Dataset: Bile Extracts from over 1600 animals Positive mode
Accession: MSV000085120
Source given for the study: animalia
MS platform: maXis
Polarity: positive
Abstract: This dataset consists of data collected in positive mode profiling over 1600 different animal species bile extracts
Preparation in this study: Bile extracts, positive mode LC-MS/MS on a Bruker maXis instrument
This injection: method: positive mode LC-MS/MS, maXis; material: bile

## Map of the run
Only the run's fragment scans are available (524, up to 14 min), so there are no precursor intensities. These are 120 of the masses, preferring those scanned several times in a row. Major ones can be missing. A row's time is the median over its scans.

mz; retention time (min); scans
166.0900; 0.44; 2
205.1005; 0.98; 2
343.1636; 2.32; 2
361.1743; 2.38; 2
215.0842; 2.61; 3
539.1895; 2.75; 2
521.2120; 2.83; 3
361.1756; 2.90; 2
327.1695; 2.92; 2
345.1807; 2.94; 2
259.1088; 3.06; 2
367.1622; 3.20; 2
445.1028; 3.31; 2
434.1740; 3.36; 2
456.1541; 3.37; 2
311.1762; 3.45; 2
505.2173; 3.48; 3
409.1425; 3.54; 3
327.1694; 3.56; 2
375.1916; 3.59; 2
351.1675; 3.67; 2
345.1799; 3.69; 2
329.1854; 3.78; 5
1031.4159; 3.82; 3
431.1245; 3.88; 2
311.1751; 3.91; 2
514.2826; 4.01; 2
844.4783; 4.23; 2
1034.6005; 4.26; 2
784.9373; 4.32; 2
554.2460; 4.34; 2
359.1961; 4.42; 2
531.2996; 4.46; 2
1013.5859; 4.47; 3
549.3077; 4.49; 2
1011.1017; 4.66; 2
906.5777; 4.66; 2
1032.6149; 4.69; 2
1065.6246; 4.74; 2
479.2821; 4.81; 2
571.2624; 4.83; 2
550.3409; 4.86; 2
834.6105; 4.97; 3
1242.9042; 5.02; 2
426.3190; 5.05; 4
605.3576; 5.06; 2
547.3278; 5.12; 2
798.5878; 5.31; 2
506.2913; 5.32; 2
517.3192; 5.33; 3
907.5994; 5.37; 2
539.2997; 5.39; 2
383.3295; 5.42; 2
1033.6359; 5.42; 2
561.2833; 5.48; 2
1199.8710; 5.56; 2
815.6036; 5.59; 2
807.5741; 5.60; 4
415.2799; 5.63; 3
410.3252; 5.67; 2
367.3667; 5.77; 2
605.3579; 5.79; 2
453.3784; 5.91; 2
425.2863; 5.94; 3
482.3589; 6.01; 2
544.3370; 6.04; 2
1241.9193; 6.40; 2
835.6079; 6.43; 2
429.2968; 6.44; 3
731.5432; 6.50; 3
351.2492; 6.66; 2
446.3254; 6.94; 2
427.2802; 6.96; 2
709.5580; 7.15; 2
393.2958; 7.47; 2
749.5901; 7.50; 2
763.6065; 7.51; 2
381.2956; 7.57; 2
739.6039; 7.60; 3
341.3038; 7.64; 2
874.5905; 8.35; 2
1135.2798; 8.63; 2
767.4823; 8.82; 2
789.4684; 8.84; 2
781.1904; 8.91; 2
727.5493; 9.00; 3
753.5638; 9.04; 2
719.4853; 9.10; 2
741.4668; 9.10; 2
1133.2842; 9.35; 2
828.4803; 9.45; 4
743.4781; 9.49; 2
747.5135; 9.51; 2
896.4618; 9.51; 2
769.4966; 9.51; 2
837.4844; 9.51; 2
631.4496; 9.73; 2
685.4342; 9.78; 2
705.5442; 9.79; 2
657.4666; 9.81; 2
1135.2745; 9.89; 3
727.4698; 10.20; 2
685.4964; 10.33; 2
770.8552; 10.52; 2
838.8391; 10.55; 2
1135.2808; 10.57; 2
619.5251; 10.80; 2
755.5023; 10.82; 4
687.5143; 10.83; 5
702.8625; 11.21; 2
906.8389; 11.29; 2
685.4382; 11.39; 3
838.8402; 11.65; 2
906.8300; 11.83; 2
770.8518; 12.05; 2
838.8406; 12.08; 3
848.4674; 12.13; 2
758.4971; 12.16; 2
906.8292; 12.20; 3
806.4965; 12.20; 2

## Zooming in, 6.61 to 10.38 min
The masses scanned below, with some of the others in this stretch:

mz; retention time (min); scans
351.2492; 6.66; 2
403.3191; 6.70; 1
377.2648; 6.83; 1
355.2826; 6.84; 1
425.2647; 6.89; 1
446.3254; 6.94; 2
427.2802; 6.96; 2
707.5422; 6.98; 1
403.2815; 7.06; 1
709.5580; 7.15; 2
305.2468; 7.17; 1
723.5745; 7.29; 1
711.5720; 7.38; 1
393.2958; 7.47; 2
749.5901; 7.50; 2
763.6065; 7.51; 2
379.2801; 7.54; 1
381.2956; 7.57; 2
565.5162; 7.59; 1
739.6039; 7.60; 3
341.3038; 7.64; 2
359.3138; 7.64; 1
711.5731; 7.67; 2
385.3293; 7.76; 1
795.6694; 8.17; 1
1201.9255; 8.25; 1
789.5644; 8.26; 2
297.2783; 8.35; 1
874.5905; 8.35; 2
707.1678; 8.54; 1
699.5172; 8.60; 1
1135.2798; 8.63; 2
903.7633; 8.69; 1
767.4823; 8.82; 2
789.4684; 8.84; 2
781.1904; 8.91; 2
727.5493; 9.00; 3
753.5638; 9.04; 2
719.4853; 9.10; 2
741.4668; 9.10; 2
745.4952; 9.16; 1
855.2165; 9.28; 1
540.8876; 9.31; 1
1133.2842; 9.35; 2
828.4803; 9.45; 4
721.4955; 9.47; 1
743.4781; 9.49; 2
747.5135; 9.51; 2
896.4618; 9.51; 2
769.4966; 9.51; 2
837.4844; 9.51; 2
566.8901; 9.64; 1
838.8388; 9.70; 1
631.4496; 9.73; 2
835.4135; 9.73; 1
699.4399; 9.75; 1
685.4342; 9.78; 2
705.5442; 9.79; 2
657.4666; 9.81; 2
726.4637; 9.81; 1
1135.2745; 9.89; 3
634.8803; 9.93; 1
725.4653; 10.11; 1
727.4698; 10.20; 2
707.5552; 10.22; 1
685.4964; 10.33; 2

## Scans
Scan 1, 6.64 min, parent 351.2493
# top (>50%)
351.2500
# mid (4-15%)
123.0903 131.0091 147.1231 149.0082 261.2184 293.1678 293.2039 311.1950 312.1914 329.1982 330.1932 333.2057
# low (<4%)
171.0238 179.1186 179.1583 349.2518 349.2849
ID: Ion formula C19H36NaO4+; adduct and structure open. This ion alone may not settle the call.

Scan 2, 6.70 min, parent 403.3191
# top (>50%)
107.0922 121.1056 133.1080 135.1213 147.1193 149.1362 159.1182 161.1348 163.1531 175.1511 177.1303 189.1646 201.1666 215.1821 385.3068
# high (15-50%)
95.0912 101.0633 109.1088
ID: Ion formula C26H43O3+; adduct and structure open. A better scan would help confirm this. Much of the strong signal is not assigned to this ion.

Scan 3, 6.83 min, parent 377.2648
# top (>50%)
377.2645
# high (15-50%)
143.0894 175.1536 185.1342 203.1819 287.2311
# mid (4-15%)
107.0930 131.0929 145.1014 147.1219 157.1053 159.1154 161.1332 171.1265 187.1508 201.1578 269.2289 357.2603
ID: Ion formula C21H38NaO4+; adduct and structure open. This ion alone may not settle the call.

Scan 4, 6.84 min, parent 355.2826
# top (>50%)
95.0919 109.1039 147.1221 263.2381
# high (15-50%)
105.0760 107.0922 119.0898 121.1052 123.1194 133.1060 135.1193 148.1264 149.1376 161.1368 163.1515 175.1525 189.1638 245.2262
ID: Ion formula C21H39O4+; adduct and structure open. Much of the strong signal is not assigned to this ion.

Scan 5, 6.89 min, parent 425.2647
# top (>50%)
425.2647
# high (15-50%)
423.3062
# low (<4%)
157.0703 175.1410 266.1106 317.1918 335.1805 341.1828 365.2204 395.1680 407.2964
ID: Best ion formula, uncertain: C20H42O7P+. A better scan would help confirm this.

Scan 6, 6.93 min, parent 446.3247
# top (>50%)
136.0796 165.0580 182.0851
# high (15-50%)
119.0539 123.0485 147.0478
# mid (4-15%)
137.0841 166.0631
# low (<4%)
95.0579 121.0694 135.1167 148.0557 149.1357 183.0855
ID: Ion formula C27H44NO4+; adduct and structure open. A better scan would help confirm this. Much of the strong signal is not assigned to this ion.

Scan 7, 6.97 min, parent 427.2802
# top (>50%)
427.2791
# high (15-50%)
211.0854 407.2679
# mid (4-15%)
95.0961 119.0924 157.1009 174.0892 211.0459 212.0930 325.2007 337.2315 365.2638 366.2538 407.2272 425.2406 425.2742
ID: Ion formula C25H40NaO4+; adduct and structure open. This ion alone may not settle the call.

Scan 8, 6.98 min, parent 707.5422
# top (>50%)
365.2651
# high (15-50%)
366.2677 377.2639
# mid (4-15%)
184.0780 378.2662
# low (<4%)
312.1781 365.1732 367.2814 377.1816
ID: Best ion formula, uncertain: C40H76NaO8+.
Peak formulas, by exact mass: 365.2651 C20H38NaO4+ | 377.2639 C21H38NaO4+

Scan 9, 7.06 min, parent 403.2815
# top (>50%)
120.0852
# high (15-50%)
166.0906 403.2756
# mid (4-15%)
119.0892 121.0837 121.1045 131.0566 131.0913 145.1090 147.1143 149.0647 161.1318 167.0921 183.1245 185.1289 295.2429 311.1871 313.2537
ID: Best ion formula, uncertain: C23H40NaO4+. This ion alone may not settle the call. Much of the strong signal is not assigned to this ion.

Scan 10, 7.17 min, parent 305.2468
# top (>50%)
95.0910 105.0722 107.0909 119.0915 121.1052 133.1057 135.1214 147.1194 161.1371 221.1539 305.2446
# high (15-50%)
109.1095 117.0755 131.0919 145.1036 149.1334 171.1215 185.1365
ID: Ion formula C20H33O2+; adduct and structure open. Much of the strong signal is not assigned to this ion.

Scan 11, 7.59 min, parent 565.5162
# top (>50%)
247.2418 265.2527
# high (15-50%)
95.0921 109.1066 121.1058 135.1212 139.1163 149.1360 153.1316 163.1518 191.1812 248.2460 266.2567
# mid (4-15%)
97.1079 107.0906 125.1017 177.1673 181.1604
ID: Ion formula C36H69O4+; adduct and structure open. A better scan would help confirm this. Much of the strong signal is not assigned to this ion.

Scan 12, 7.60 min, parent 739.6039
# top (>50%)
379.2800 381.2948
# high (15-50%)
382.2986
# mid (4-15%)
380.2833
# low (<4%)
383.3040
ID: Ion formula C42H84NaO8+; adduct and structure open.
Peak formulas, by exact mass: 379.2800 C21H40NaO4+ | 381.2948 C21H42NaO4+

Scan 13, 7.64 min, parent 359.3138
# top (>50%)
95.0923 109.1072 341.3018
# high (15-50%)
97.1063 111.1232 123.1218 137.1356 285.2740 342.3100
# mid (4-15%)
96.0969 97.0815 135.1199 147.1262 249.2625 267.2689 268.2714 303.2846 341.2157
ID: Best ion formula, uncertain: C21H43O4+. A better scan would help confirm this. Much of the strong signal is not assigned to this ion.

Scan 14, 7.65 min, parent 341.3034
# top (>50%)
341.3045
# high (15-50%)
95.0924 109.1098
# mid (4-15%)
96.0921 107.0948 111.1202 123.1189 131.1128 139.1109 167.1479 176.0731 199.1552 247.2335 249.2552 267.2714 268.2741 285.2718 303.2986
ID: Best ion formula, uncertain: C21H41O3+. A better scan would help confirm this.

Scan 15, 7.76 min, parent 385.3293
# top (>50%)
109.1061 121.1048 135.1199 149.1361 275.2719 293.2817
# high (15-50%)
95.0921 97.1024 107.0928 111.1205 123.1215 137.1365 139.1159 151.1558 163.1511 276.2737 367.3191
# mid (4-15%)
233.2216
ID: Ion formula C23H45O4+; adduct and structure open. A better scan would help confirm this. Much of the strong signal is not assigned to this ion.

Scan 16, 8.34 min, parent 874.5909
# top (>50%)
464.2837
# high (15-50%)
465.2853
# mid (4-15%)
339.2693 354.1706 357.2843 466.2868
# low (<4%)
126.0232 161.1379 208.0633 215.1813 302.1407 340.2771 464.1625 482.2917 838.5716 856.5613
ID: C50H84NO9S+; most likely C50H83NO9S as [M+H]+. No structure assigned.
Candidates for C50H83NO9S [M+H]+, with the chance of each: CC(CCC(=O)OC1CCC2(C)C(CCC3C2CC(O)C2(C)C(C(C)CCC(=O)NCCS(=O)(=O)O)CCC32)C1)C1CCC2C3C(O)CC4CC(O)CCC4(C)C3CCC12C (21%) | CC(CCC(=O)OC1CCC2(C)C(C1)CC(O)C1C2CCC2(C)C(C(C)CCC(=O)NCCS(=O)(=O)O)CCC12)C1CCC2C3C(O)CC4CC(O)CCC4(C)C3CCC12C (15%) | CC(CCC(=O)OC1CCC2(C)C(CCC3C2CC(O)C2(C)C(C(C)CCC(=O)NCCS(=O)(=O)O)CCC32)C1)C1CCC2C3CCC4CC(O)CCC4(C)C3CC(O)C12C (in silico) (4%) | CC(CCC(=O)OC1CC2CC(O)CCC2(C)C2CCC3(C)C(C(C)CCC(=O)NCCS(=O)(=O)O)CCC3C12)C1CCC2C3C(O)CC4CC(O)CCC4(C)C3CCC12C (3%) | not listed (57%)

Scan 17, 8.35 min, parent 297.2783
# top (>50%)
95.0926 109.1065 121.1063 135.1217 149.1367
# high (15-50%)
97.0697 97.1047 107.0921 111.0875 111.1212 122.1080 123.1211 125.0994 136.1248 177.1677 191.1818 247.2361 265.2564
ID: Ion formula C19H37O2+; adduct and structure open. A better scan would help confirm this. Much of the strong signal is not assigned to this ion.

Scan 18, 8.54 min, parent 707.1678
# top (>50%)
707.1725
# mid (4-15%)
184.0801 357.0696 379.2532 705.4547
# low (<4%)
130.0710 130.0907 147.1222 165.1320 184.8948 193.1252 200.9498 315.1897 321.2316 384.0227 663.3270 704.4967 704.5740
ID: Likely siloxane background ion. A better scan would help confirm this.

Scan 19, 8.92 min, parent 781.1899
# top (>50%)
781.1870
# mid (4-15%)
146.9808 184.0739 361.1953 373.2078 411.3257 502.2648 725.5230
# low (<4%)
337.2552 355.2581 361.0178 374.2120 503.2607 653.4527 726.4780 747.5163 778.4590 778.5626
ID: Likely siloxane background ion. A better scan would help confirm this.

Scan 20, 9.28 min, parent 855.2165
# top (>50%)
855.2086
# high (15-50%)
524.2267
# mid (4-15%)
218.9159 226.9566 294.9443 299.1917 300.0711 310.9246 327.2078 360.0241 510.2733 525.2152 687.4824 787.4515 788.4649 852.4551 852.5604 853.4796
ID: Best ion formula, uncertain: C42H40NaO18+. A better scan would help confirm this.

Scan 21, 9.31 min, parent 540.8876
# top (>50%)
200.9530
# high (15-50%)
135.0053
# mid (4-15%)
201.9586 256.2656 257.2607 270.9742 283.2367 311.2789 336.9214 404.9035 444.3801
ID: Likely inorganic or metal-containing ion.

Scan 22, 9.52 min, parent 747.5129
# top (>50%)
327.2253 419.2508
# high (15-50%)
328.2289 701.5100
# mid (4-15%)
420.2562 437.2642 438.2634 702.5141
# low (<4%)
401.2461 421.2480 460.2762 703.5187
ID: Mass differences fit CH2O2 to 701.5100. Candidate ion formulas, none certain: C42H71N2O9+, score 0.33.

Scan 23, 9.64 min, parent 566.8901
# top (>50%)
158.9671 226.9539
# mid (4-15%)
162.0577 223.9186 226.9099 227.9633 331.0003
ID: Likely salt cluster ion.

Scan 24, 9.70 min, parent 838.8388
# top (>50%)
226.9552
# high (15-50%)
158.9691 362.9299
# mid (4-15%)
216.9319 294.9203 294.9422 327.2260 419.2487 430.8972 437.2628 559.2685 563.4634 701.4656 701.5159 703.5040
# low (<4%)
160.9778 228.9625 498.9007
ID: Likely salt cluster ion. A better scan would help confirm this.

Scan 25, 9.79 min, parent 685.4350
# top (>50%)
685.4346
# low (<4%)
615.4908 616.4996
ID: Best ion formula, uncertain: C42H63NaO4P+. This ion alone may not settle the call.

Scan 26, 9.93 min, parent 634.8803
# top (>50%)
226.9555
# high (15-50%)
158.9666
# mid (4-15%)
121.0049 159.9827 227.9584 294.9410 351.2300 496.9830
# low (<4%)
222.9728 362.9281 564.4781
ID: Likely salt cluster ion.

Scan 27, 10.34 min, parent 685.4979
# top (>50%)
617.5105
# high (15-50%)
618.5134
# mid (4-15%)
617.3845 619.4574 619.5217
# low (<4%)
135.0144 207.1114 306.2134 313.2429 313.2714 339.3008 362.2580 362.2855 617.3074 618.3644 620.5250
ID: Likely inorganic or metal-containing ion. A better scan would help confirm this.

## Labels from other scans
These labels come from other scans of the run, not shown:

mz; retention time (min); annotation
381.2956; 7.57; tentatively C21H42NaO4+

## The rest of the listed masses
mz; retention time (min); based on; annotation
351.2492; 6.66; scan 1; probably C19H36NaO4+
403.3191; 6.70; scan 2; probably C26H43O3+ (the spectrum may be mixed)
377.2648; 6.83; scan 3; probably C21H38NaO4+
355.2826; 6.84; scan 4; probably C21H39O4+ (the spectrum may be mixed)
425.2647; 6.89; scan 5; tentatively C20H42O7P+
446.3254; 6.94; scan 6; probably C27H44NO4+ (the spectrum may be mixed)
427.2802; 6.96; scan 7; probably C25H40NaO4+
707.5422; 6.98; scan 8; tentatively C40H76NaO8+
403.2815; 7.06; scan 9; tentatively C23H40NaO4+ (the spectrum may be mixed)
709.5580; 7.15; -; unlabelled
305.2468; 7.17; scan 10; probably C20H33O2+ (the spectrum may be mixed)
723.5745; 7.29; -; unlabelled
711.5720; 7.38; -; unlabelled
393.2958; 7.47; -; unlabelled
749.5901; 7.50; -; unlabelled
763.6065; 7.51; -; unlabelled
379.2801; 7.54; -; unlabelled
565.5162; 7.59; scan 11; probably C36H69O4+ (the spectrum may be mixed)
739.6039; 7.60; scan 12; C42H84NaO8+
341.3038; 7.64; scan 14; tentatively C21H41O3+
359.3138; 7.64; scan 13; tentatively C21H43O4+ (the spectrum may be mixed)
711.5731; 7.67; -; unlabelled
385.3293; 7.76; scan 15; probably C23H45O4+ (the spectrum may be mixed)
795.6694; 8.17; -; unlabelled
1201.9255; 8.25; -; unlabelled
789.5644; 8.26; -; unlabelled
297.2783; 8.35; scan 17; probably C19H37O2+ (the spectrum may be mixed)
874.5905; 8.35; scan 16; probably C50H83NO9S [M+H]+
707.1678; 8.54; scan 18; probably a siloxane background ion
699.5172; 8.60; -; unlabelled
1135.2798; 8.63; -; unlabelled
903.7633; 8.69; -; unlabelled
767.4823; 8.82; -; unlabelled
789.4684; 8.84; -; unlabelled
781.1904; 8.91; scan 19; probably a siloxane background ion
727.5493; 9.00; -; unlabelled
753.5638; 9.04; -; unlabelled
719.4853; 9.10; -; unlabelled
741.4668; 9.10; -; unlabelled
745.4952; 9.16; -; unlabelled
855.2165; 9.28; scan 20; tentatively C42H40NaO18+
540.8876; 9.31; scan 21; probably an inorganic or metal-containing ion
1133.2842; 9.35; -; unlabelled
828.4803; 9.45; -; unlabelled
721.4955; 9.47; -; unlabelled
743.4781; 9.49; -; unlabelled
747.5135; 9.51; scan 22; unlabelled
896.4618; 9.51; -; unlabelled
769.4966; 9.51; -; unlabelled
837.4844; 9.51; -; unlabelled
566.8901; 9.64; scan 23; probably a salt cluster ion
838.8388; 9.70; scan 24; probably a salt cluster ion
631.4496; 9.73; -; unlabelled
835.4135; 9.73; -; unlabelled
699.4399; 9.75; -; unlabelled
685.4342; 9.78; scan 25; tentatively C42H63NaO4P+
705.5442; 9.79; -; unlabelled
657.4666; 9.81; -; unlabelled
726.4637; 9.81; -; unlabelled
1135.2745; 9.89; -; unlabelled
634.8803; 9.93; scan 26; probably a salt cluster ion
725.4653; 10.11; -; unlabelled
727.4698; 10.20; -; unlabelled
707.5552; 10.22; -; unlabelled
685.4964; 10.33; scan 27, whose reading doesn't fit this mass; unlabelled